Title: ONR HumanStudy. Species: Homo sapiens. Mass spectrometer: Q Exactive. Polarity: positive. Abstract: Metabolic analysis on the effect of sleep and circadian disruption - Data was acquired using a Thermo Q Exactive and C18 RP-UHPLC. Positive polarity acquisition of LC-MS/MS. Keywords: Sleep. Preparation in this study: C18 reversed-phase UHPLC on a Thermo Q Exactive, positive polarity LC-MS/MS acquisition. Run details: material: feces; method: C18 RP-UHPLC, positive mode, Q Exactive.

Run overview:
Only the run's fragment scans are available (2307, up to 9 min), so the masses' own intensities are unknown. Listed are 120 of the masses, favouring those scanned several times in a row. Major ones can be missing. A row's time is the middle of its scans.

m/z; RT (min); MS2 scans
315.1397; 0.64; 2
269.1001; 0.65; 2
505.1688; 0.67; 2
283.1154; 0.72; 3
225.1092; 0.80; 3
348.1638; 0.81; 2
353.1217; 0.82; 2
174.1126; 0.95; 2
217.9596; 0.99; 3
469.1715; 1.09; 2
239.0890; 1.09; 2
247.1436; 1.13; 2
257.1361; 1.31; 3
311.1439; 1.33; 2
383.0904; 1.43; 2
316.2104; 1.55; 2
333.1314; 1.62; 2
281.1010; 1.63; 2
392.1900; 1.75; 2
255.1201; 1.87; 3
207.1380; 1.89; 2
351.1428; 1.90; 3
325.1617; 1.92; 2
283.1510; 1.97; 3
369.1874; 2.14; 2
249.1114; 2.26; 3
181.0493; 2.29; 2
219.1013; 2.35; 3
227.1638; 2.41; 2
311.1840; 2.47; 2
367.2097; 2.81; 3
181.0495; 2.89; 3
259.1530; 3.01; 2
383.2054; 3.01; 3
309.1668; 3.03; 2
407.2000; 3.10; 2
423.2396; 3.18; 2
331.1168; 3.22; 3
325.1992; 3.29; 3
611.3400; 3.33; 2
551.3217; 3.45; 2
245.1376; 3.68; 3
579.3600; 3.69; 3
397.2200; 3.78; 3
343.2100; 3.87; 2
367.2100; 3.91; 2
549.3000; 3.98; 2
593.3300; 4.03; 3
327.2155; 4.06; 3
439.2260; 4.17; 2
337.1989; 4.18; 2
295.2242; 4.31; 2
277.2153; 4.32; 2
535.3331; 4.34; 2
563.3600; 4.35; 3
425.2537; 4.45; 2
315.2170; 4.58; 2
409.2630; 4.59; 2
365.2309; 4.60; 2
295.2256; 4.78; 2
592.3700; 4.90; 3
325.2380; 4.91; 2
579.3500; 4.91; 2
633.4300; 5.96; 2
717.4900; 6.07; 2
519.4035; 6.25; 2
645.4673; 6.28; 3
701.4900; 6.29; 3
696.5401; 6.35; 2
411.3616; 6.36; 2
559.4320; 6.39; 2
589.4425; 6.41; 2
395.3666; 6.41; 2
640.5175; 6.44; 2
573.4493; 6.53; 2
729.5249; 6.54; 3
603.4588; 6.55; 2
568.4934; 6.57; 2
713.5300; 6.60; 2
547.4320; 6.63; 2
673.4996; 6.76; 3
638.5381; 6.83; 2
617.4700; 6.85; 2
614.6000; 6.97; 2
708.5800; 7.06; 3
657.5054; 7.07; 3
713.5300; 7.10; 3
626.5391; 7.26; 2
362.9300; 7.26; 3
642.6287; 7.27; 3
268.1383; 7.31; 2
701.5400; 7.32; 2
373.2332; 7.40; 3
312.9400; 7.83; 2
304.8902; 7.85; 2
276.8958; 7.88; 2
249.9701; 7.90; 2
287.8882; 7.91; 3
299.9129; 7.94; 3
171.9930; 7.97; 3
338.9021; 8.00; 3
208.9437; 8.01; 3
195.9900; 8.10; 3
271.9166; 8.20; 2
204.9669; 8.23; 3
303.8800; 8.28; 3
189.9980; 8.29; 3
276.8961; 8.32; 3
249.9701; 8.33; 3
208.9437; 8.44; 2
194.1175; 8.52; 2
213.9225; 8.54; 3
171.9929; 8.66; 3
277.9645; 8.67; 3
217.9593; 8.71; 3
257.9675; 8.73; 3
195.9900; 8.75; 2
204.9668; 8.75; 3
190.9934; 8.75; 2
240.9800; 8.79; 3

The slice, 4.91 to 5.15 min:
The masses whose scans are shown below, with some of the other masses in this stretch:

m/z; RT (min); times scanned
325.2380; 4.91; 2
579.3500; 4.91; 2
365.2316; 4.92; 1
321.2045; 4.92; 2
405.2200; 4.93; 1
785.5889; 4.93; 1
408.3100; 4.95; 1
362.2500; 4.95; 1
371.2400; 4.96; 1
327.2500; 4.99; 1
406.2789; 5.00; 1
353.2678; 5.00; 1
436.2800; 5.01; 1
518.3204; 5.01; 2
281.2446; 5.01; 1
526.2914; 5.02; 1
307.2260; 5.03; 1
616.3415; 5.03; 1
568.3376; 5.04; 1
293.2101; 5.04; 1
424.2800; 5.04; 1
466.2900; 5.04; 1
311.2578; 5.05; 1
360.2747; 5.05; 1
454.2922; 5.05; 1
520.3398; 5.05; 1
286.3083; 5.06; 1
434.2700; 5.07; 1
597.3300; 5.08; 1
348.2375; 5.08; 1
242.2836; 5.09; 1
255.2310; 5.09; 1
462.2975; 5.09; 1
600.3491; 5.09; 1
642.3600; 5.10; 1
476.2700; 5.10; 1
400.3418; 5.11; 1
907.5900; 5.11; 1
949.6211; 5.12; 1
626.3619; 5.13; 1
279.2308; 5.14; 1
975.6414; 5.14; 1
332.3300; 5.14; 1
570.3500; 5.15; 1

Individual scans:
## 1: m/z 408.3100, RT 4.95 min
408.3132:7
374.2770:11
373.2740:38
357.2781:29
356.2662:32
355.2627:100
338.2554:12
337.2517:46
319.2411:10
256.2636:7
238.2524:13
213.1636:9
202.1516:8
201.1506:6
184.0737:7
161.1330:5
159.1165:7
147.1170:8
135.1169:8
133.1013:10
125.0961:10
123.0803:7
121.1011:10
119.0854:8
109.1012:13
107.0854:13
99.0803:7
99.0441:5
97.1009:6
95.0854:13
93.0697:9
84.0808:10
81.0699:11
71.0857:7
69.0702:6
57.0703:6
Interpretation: Ion formula C24H42NO4+; adduct and structure open. Likely class: Steroids and steroid derivatives.
Peak assignments:
- m/z 57.0703 C4H9+
- m/z 69.0702 C5H9+
- m/z 71.0857 C5H11+
- m/z 81.0699 C6H9+
- m/z 93.0697 C7H9+
- m/z 95.0854 C7H11+
- m/z 97.1009 C7H13+
- m/z 99.0441 C5H7O2+
- m/z 99.0803 C6H11O+
- m/z 107.0854 C8H11+
- m/z 109.1012 C8H13+
- m/z 119.0854 C9H11+
- m/z 133.1013 C10H13+
- m/z 135.1169 C10H15+
- m/z 147.1170 C11H15+
- m/z 159.1165 C12H15+
- m/z 161.1330 C12H17+
- m/z 213.1636 C16H21+
- m/z 238.2524 C16H32N+
- m/z 256.2636 C16H34NO+
- m/z 319.2411 C24H31+
- m/z 337.2517 C24H33O+
- m/z 355.2627 C24H35O2+ loss of 2 H2O + NH3
- m/z 373.2740 C24H37O3+ loss of H2O + NH3
- m/z 408.3132 C24H42NO4+ precursor

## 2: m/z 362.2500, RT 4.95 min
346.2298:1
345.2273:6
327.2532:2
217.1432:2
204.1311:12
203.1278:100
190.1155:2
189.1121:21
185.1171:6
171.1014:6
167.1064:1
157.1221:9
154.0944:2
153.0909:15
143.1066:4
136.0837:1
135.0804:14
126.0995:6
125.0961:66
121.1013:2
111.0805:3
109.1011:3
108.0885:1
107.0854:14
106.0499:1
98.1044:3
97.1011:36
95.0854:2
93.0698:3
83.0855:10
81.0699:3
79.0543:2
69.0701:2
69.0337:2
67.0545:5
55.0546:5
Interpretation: Likely formula C18H32O6 ([M+NH4]+, ion C18H36NO6+). Likely class: Fatty Acyls.
Peak assignments:
- m/z 55.0546 C4H7+
- m/z 67.0545 C5H7+
- m/z 83.0855 C6H11+
- m/z 97.1011 C7H13+
- m/z 107.0854 C8H11+
- m/z 135.0804 C9H11O+
- m/z 143.1066 C8H15O2+
- m/z 153.0909 C9H13O2+
- m/z 157.1221 C9H17O2+
- m/z 171.1014 C9H15O3+
- m/z 185.1171 C10H17O3+
- m/z 189.1121 C9H17O4+
- m/z 203.1278 C10H19O4+
- m/z 345.2273 C18H33O6+ loss of NH3

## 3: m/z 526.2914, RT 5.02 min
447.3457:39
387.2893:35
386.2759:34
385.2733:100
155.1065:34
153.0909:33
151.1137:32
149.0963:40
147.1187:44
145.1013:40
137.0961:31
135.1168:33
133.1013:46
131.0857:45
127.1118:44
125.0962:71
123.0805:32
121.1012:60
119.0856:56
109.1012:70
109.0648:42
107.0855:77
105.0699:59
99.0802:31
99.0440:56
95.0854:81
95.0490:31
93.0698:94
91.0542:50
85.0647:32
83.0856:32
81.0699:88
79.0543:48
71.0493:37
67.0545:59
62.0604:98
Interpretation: LPE 22:6, C27H44NO7P, [M+H]+; lysophosphatidylethanolamine by its class-specific fragments.
Peak assignments:
- m/z 62.0604 C2H8NO+
- m/z 67.0545 C5H7+
- m/z 71.0493 C4H7O+
- m/z 79.0543 C6H7+
- m/z 81.0699 C6H9+
- m/z 83.0856 C6H11+
- m/z 85.0647 C5H9O+
- m/z 91.0542 C7H7+
- m/z 93.0698 C7H9+
- m/z 95.0490 C6H7O+
- m/z 95.0854 C7H11+
- m/z 99.0440 C5H7O2+
- m/z 99.0802 C6H11O+
- m/z 105.0699 C8H9+
- m/z 107.0855 C8H11+
- m/z 109.0648 C7H9O+
- m/z 109.1012 C8H13+
- m/z 119.0856 C9H11+
- m/z 127.1118 C8H15O+
- m/z 131.0857 C10H11+
- m/z 133.1013 C10H13+
- m/z 135.1168 C10H15+
- m/z 137.0961 C9H13O+
- m/z 145.1013 C11H13+
- m/z 153.0909 C9H13O2+
- m/z 155.1065 C9H15O2+
- m/z 385.2733 C25H37O3+
- m/z 387.2893 C25H39O3+

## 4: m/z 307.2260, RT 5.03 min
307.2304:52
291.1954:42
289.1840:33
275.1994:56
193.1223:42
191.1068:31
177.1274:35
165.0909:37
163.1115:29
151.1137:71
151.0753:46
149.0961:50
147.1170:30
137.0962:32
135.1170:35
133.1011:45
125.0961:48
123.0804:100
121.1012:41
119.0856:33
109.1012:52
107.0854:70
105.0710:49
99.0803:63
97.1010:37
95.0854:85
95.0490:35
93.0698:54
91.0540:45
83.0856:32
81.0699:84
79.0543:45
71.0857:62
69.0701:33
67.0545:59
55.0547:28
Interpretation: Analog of FA 20:4; mass difference +1.9793, +O -CH2. Formula C19H30O3, [M+H]+. The scaffold is a hypothesis.
Peak assignments:
- m/z 55.0547 C4H7+
- m/z 67.0545 C5H7+
- m/z 69.0701 C5H9+
- m/z 71.0857 C5H11+
- m/z 79.0543 C6H7+
- m/z 81.0699 C6H9+
- m/z 83.0856 C6H11+
- m/z 91.0540 C7H7+
- m/z 93.0698 C7H9+
- m/z 95.0490 C6H7O+
- m/z 95.0854 C7H11+
- m/z 97.1010 C7H13+
- m/z 99.0803 C6H11O+
- m/z 105.0710 C8H9+
- m/z 107.0854 C8H11+
- m/z 109.1012 C8H13+
- m/z 119.0856 C9H11+
- m/z 133.1011 C10H13+
- m/z 135.1170 C10H15+
- m/z 137.0962 C9H13O+
- m/z 147.1170 C11H15+
- m/z 151.0753 C9H11O2+
- m/z 163.1115 C11H15O+
- m/z 177.1274 C12H17O+
- m/z 193.1223 C12H17O2+

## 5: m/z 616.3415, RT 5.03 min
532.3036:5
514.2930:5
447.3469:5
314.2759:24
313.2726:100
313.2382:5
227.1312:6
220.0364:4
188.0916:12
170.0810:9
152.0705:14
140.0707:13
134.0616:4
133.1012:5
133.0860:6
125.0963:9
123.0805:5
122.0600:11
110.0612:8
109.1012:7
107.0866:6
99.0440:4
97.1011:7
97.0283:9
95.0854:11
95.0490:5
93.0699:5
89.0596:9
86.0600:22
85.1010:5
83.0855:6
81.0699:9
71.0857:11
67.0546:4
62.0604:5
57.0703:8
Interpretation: Likely formula C27H54NO12P ([M+H]+, ion C27H55NO12P+). Likely class: Glycerophospholipids.
Peak assignments:
- m/z 57.0703 C4H9+
- m/z 62.0604 C2H8NO+
- m/z 67.0546 C5H7+
- m/z 71.0857 C5H11+
- m/z 81.0699 C6H9+
- m/z 83.0855 C6H11+
- m/z 85.1010 C6H13+
- m/z 86.0600 C4H8NO+
- m/z 89.0596 C4H9O2+
- m/z 93.0699 C7H9+
- m/z 95.0490 C6H7O+
- m/z 95.0854 C7H11+
- m/z 97.0283 C5H5O2+
- m/z 97.1011 C7H13+
- m/z 99.0440 C5H7O2+
- m/z 107.0866 C8H11+
- m/z 109.1012 C8H13+
- m/z 110.0612 C6H8NO+
- m/z 122.0600 C7H8NO+
- m/z 133.0860 C6H13O3+
- m/z 133.1012 C10H13+
- m/z 140.0707 C7H10NO2+
- m/z 152.0705 C8H10NO2+
- m/z 170.0810 C8H12NO3+
- m/z 188.0916 C8H14NO4+
- m/z 220.0364 C7H11NO5P+
- m/z 313.2382 C18H33O4+
- m/z 313.2726 C19H37O3+
- m/z 514.2930 C26H45NO7P+
- m/z 532.3036 C26H47NO8P+

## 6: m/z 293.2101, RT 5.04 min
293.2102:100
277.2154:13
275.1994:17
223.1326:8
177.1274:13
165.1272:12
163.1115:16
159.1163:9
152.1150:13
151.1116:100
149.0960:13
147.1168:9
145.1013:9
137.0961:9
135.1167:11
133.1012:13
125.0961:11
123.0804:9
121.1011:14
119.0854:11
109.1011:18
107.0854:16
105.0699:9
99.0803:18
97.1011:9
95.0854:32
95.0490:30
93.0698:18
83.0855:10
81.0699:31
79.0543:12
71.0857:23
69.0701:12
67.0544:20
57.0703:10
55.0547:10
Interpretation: Ion formula C18H29O3+; adduct and structure open.
Peak assignments:
- m/z 55.0547 C4H7+
- m/z 57.0703 C4H9+
- m/z 67.0544 C5H7+
- m/z 69.0701 C5H9+
- m/z 71.0857 C5H11+
- m/z 79.0543 C6H7+
- m/z 81.0699 C6H9+
- m/z 83.0855 C6H11+
- m/z 93.0698 C7H9+
- m/z 95.0490 C6H7O+
- m/z 95.0854 C7H11+
- m/z 97.1011 C7H13+
- m/z 99.0803 C6H11O+
- m/z 105.0699 C8H9+
- m/z 107.0854 C8H11+
- m/z 109.1011 C8H13+
- m/z 119.0854 C9H11+
- m/z 133.1012 C10H13+
- m/z 135.1167 C10H15+
- m/z 137.0961 C9H13O+
- m/z 145.1013 C11H13+
- m/z 147.1168 C11H15+
- m/z 151.1116 C10H15O+
- m/z 159.1163 C12H15+
- m/z 163.1115 C11H15O+
- m/z 165.1272 C11H17O+
- m/z 177.1274 C12H17O+
- m/z 223.1326 C13H19O3+ loss of C5H10
- m/z 275.1994 C18H27O2+ loss of H2O
- m/z 293.2102 C18H29O3+ precursor

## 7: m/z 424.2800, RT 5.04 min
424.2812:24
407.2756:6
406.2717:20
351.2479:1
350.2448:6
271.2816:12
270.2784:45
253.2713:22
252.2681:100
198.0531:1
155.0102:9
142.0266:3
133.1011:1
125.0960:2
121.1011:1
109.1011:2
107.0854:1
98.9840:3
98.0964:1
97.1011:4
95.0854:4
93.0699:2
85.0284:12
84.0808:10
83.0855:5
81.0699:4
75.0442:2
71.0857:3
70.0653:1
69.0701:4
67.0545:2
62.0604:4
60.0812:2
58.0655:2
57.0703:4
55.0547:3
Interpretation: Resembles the [M+H]+ spectrum of LPE O-16:1 (m/z 438.2979); the precursor differs by -CH2. So [M+H]+ of C20H42NO6P. Probably one CH2 fewer (demethylated form or lower homolog); the site is not known. Treat the relationship as a lead only.
Peak assignments:
- m/z 67.0545 C5H7+
- m/z 69.0701 C5H9+
- m/z 70.0653 C4H8N+
- m/z 71.0857 C5H11+
- m/z 75.0442 C3H7O2+
- m/z 81.0699 C6H9+
- m/z 83.0855 C6H11+
- m/z 84.0808 C5H10N+
- m/z 95.0854 C7H11+
- m/z 97.1011 C7H13+
- m/z 98.0964 C6H12N+
- m/z 98.9840 H4O4P+
- m/z 142.0266 C2H9NO4P+
- m/z 155.0102 C3H8O5P+
- m/z 198.0531 C5H13NO5P+
- m/z 252.2681 C17H34N+
- m/z 270.2784 C17H36NO+
- m/z 350.2448 C17H37NO4P+ loss of C3H6O2
- m/z 406.2717 C20H41NO5P+ loss of H2O
- m/z 424.2812 C20H43NO6P+ precursor

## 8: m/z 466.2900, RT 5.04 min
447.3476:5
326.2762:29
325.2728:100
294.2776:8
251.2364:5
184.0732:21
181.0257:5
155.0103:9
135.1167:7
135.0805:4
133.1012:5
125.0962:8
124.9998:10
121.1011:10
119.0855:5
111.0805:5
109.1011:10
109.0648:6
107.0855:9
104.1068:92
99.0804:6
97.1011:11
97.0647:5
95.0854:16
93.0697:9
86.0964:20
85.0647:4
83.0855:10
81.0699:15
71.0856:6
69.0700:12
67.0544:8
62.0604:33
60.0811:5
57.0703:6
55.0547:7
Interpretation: Ion formula C22H45NO7P+; adduct and structure open. Likely class: Glycerophospholipids.
Peak assignments:
- m/z 55.0547 C4H7+
- m/z 57.0703 C4H9+
- m/z 60.0811 C3H10N+
- m/z 62.0604 C2H8NO+
- m/z 67.0544 C5H7+
- m/z 69.0700 C5H9+
- m/z 71.0856 C5H11+
- m/z 81.0699 C6H9+
- m/z 83.0855 C6H11+
- m/z 85.0647 C5H9O+
- m/z 86.0964 C5H12N+
- m/z 93.0697 C7H9+
- m/z 95.0854 C7H11+
- m/z 97.0647 C6H9O+
- m/z 97.1011 C7H13+
- m/z 99.0804 C6H11O+
- m/z 104.1068 C5H14NO+
- m/z 107.0855 C8H11+
- m/z 109.0648 C7H9O+
- m/z 109.1011 C8H13+
- m/z 111.0805 C7H11O+
- m/z 119.0855 C9H11+
- m/z 124.9998 C2H6O4P+
- m/z 133.1012 C10H13+
- m/z 135.0805 C9H11O+
- m/z 135.1167 C10H15+
- m/z 155.0103 C3H8O5P+
- m/z 181.0257 C5H10O5P+
- m/z 184.0732 C5H15NO4P+
- m/z 251.2364 C17H31O+
- m/z 294.2776 C19H36NO+
- m/z 325.2728 C20H37O3+

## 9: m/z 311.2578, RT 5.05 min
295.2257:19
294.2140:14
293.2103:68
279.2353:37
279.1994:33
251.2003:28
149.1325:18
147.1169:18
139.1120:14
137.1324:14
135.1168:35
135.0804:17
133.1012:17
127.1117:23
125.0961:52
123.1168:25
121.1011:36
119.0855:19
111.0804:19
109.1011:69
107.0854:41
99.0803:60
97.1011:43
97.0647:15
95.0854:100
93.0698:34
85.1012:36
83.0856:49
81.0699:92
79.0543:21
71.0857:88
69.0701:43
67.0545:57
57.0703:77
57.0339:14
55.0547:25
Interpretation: Ion formula C19H35O3+; adduct and structure open.
Peak assignments:
- m/z 55.0547 C4H7+
- m/z 57.0339 C3H5O+
- m/z 57.0703 C4H9+
- m/z 67.0545 C5H7+
- m/z 69.0701 C5H9+
- m/z 71.0857 C5H11+
- m/z 79.0543 C6H7+
- m/z 81.0699 C6H9+
- m/z 83.0856 C6H11+
- m/z 85.1012 C6H13+
- m/z 93.0698 C7H9+
- m/z 95.0854 C7H11+
- m/z 97.0647 C6H9O+
- m/z 97.1011 C7H13+
- m/z 99.0803 C6H11O+
- m/z 107.0854 C8H11+
- m/z 109.1011 C8H13+
- m/z 111.0804 C7H11O+
- m/z 119.0855 C9H11+
- m/z 123.1168 C9H15+
- m/z 127.1117 C8H15O+
- m/z 133.1012 C10H13+
- m/z 135.0804 C9H11O+
- m/z 135.1168 C10H15+
- m/z 137.1324 C10H17+
- m/z 139.1120 C9H15O+
- m/z 147.1169 C11H15+
- m/z 149.1325 C11H17+
- m/z 251.2003 C16H27O2+ loss of C3H8O
- m/z 295.2257 C18H31O3+ loss of CH4

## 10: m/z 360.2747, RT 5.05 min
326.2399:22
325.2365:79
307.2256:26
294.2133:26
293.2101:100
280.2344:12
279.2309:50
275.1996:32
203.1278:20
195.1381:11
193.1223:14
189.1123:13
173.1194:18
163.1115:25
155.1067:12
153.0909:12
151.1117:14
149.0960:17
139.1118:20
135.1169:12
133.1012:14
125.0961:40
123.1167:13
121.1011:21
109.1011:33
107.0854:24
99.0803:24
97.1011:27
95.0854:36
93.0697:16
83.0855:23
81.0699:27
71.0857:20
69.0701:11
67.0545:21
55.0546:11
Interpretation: Likely formula C19H34O5 ([M+NH4]+, ion C19H38NO5+).
Peak assignments:
- m/z 55.0546 C4H7+
- m/z 67.0545 C5H7+
- m/z 69.0701 C5H9+
- m/z 71.0857 C5H11+
- m/z 81.0699 C6H9+
- m/z 83.0855 C6H11+
- m/z 93.0697 C7H9+
- m/z 95.0854 C7H11+
- m/z 97.1011 C7H13+
- m/z 99.0803 C6H11O+
- m/z 107.0854 C8H11+
- m/z 109.1011 C8H13+
- m/z 123.1167 C9H15+
- m/z 133.1012 C10H13+
- m/z 135.1169 C10H15+
- m/z 139.1118 C9H15O+
- m/z 151.1117 C10H15O+
- m/z 153.0909 C9H13O2+
- m/z 155.1067 C9H15O2+
- m/z 163.1115 C11H15O+
- m/z 189.1123 C9H17O4+
- m/z 193.1223 C12H17O2+
- m/z 195.1381 C12H19O2+
- m/z 203.1278 C10H19O4+
- m/z 275.1996 C18H27O2+
- m/z 279.2309 C18H31O2+
- m/z 293.2101 C18H29O3+
- m/z 307.2256 C19H31O3+ loss of 2 H2O + NH3
- m/z 325.2365 C19H33O4+ loss of H2O + NH3

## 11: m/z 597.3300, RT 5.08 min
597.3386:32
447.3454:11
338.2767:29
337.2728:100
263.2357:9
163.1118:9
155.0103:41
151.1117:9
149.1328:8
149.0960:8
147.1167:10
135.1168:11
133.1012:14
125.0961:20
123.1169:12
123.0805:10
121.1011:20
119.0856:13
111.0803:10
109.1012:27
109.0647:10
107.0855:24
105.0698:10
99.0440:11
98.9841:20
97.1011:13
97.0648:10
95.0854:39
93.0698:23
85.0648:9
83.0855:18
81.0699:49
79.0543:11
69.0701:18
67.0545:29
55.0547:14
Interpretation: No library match. No confident formula. Low-mass fragments fit 149.1328 C11H17+, 147.1167 C11H15+, 135.1168 C10H15+, 133.1012 C10H13+, 123.1169 C9H15+, 119.0856 C9H11+, 109.1012 C8H13+, 107.0855 C8H11+, 105.0698 C8H9+, 97.1011 C7H13+, 95.0854 C7H11+, 93.0698 C7H9+, 83.0855 C6H11+, 81.0699 C6H9+, 79.0543 C6H7+, 69.0701 C5H9+, 67.0545 C5H7+, 55.0547 C4H7+.

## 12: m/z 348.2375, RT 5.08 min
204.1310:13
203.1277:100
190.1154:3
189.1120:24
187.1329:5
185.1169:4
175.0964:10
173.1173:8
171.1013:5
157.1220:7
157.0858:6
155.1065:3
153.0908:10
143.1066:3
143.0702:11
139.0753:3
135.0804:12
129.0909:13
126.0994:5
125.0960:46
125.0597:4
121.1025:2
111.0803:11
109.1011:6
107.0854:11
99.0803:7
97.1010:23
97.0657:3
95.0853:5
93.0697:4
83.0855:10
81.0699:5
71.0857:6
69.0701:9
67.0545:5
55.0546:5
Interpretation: Likely formula C17H30O6 ([M+NH4]+, ion C17H34NO6+).
Peak assignments:
- m/z 55.0546 C4H7+
- m/z 67.0545 C5H7+
- m/z 69.0701 C5H9+
- m/z 71.0857 C5H11+
- m/z 81.0699 C6H9+
- m/z 83.0855 C6H11+
- m/z 93.0697 C7H9+
- m/z 95.0853 C7H11+
- m/z 97.1010 C7H13+
- m/z 99.0803 C6H11O+
- m/z 107.0854 C8H11+
- m/z 109.1011 C8H13+
- m/z 111.0803 C7H11O+
- m/z 125.0597 C7H9O2+
- m/z 129.0909 C7H13O2+
- m/z 135.0804 C9H11O+
- m/z 143.0702 C7H11O3+
- m/z 153.0908 C9H13O2+
- m/z 157.0858 C8H13O3+
- m/z 157.1220 C9H17O2+
- m/z 171.1013 C9H15O3+
- m/z 173.1173 C9H17O3+
- m/z 175.0964 C8H15O4+
- m/z 185.1169 C10H17O3+
- m/z 187.1329 C10H19O3+
- m/z 189.1120 C9H17O4+
- m/z 203.1277 C10H19O4+

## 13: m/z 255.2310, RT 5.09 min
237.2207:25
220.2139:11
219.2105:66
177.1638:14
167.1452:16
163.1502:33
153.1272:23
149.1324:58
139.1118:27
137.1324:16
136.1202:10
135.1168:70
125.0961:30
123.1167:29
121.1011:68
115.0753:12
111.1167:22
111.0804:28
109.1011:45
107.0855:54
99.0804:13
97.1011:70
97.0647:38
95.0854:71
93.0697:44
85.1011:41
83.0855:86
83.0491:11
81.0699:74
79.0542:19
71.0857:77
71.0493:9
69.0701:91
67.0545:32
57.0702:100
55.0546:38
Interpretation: Ion formula C16H31O2+; adduct and structure open. Likely class: Fatty Acyls.
Peak assignments:
- m/z 55.0546 C4H7+
- m/z 57.0702 C4H9+
- m/z 67.0545 C5H7+
- m/z 69.0701 C5H9+
- m/z 71.0493 C4H7O+
- m/z 71.0857 C5H11+
- m/z 79.0542 C6H7+
- m/z 81.0699 C6H9+
- m/z 83.0491 C5H7O+
- m/z 83.0855 C6H11+
- m/z 85.1011 C6H13+
- m/z 93.0697 C7H9+
- m/z 95.0854 C7H11+
- m/z 97.0647 C6H9O+
- m/z 97.1011 C7H13+
- m/z 99.0804 C6H11O+
- m/z 107.0855 C8H11+
- m/z 109.1011 C8H13+
- m/z 111.0804 C7H11O+
- m/z 111.1167 C8H15+
- m/z 115.0753 C6H11O2+
- m/z 123.1167 C9H15+
- m/z 135.1168 C10H15+
- m/z 137.1324 C10H17+
- m/z 139.1118 C9H15O+
- m/z 153.1272 C10H17O+
- m/z 177.1638 C13H21+
- m/z 219.2105 C16H27+ loss of 2 H2O
- m/z 237.2207 C16H29O+ loss of H2O

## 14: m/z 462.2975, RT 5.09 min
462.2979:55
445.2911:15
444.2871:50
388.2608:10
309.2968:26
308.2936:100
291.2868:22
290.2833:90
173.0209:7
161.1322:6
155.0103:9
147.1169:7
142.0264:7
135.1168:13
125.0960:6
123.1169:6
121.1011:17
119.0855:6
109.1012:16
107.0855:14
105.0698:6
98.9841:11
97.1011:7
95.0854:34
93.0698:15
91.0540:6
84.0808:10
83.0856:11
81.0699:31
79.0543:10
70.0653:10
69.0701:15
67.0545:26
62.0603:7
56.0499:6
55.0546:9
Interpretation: Probably LPE O-18:3, C23H44NO6P, as [M+H]+.
Peak assignments:
- m/z 55.0546 C4H7+
- m/z 56.0499 C3H6N+
- m/z 62.0603 C2H8NO+
- m/z 67.0545 C5H7+
- m/z 69.0701 C5H9+
- m/z 70.0653 C4H8N+
- m/z 79.0543 C6H7+
- m/z 81.0699 C6H9+
- m/z 83.0856 C6H11+
- m/z 84.0808 C5H10N+
- m/z 91.0540 C7H7+
- m/z 93.0698 C7H9+
- m/z 95.0854 C7H11+
- m/z 97.1011 C7H13+
- m/z 98.9841 H4O4P+
- m/z 105.0698 C8H9+
- m/z 107.0855 C8H11+
- m/z 109.1012 C8H13+
- m/z 119.0855 C9H11+
- m/z 123.1169 C9H15+
- m/z 135.1168 C10H15+
- m/z 142.0264 C2H9NO4P+
- m/z 147.1169 C11H15+
- m/z 155.0103 C3H8O5P+
- m/z 161.1322 C12H17+
- m/z 173.0209 C3H10O6P+
- m/z 290.2833 C20H36N+
- m/z 308.2936 C20H38NO+
- m/z 388.2608 C20H39NO4P+ loss of C3H6O2
- m/z 444.2871 C23H43NO5P+ loss of H2O
- m/z 462.2979 C23H45NO6P+ precursor

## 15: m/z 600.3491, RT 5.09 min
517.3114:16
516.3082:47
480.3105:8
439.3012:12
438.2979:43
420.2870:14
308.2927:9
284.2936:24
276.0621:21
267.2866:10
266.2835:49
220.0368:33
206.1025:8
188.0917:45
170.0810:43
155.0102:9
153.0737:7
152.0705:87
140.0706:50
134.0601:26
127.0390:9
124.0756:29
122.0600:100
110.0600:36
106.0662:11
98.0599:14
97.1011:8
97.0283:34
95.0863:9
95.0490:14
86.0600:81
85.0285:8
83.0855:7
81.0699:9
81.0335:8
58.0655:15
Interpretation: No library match. Tentative formulas, best first: C27H55NO11P+, score 0.11. Mass differences fit C6H10O5 to 438.2979, C6H12O6 to 420.2870. Low-mass fragments fit 106.0662 C7H8N+, 97.1011 C7H13+, 95.0863 C7H11+, 86.0600 C4H8NO+, 85.0285 C4H5O2+, 83.0855 C6H11+, 81.0699 C6H9+, 58.0655 C3H8N+.

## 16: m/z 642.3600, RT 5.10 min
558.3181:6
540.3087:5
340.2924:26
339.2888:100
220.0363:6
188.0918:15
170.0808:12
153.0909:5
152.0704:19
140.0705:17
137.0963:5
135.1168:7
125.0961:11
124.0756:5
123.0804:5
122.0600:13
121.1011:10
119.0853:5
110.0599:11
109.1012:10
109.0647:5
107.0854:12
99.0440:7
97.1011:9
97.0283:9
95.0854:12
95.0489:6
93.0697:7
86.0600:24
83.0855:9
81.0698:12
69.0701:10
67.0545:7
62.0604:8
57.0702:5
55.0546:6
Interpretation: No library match. No confident formula. Low-mass fragments fit 135.1168 C10H15+, 109.1012 C8H13+, 107.0854 C8H11+, 97.1011 C7H13+, 95.0854 C7H11+, 93.0697 C7H9+, 86.0600 C4H8NO+, 83.0855 C6H11+, 81.0698 C6H9+, 69.0701 C5H9+, 67.0545 C5H7+, 62.0604 C2H8NO+, 55.0546 C4H7+.

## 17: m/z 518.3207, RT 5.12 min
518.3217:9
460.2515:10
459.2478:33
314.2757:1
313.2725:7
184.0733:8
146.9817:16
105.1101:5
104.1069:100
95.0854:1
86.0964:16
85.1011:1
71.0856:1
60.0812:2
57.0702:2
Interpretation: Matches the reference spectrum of LPC 16:0: C24H50NO7P, ion [M+Na]+. Compound class: lysophosphatidylcholine.
Peak assignments:
- m/z 57.0702 C4H9+
- m/z 60.0812 C3H10N+
- m/z 71.0856 C5H11+
- m/z 86.0964 C5H12N+
- m/z 95.0854 C7H11+
- m/z 104.1069 C5H14NO+
- m/z 146.9817 C2H5NaO4P+
- m/z 313.2725 C19H37O3+
- m/z 459.2478 C21H41NaO7P+ loss of C3H9N
- m/z 518.3217 C24H50NNaO7P+ precursor

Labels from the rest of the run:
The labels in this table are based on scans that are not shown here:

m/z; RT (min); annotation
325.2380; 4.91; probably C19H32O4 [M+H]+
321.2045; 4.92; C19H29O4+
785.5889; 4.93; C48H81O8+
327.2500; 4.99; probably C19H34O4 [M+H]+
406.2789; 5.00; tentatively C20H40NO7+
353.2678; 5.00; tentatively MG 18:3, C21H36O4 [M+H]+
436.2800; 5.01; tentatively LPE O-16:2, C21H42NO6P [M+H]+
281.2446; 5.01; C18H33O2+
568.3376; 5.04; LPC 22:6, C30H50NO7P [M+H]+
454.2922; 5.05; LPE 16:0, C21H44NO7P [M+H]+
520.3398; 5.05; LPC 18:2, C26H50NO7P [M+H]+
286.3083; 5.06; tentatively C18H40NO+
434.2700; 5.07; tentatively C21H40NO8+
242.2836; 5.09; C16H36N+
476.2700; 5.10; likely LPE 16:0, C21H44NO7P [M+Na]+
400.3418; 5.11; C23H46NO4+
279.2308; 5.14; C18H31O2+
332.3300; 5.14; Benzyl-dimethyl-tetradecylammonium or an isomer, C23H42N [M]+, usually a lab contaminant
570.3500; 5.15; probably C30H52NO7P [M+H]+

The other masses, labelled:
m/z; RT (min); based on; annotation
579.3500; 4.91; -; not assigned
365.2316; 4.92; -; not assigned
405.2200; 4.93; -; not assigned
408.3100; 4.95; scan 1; C24H42NO4+
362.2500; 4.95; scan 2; probably C18H32O6 [M+NH4]+
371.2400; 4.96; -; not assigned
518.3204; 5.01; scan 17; putatively LPC 16:0, C24H50NO7P [M+Na]+
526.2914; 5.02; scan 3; LPE 22:6, C27H44NO7P [M+H]+
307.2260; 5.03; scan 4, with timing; probably [M+H-2H2O]+ of the molecule that gives 360.2747 (C19H34O5)
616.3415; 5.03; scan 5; probably C27H54NO12P [M+H]+
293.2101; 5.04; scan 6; C18H29O3+
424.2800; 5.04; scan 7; probably C20H42NO6P [M+H]+
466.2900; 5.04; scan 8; C22H45NO7P+
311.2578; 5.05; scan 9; C19H35O3+
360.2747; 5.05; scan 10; probably C19H34O5 [M+NH4]+
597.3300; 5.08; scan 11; not assigned
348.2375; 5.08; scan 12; probably C17H30O6 [M+NH4]+
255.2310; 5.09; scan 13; C16H31O2+
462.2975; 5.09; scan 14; likely LPE O-18:3, C23H44NO6P [M+H]+
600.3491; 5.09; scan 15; not assigned
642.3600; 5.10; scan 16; not assigned
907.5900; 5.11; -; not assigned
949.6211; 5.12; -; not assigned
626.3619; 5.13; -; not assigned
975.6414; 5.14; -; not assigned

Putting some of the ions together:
- At 5.05 min, 2 masses probably come from one molecule, C19H34O5: 360.2747 [M+NH4]+ and 307.2260 [M+H-2H2O]+.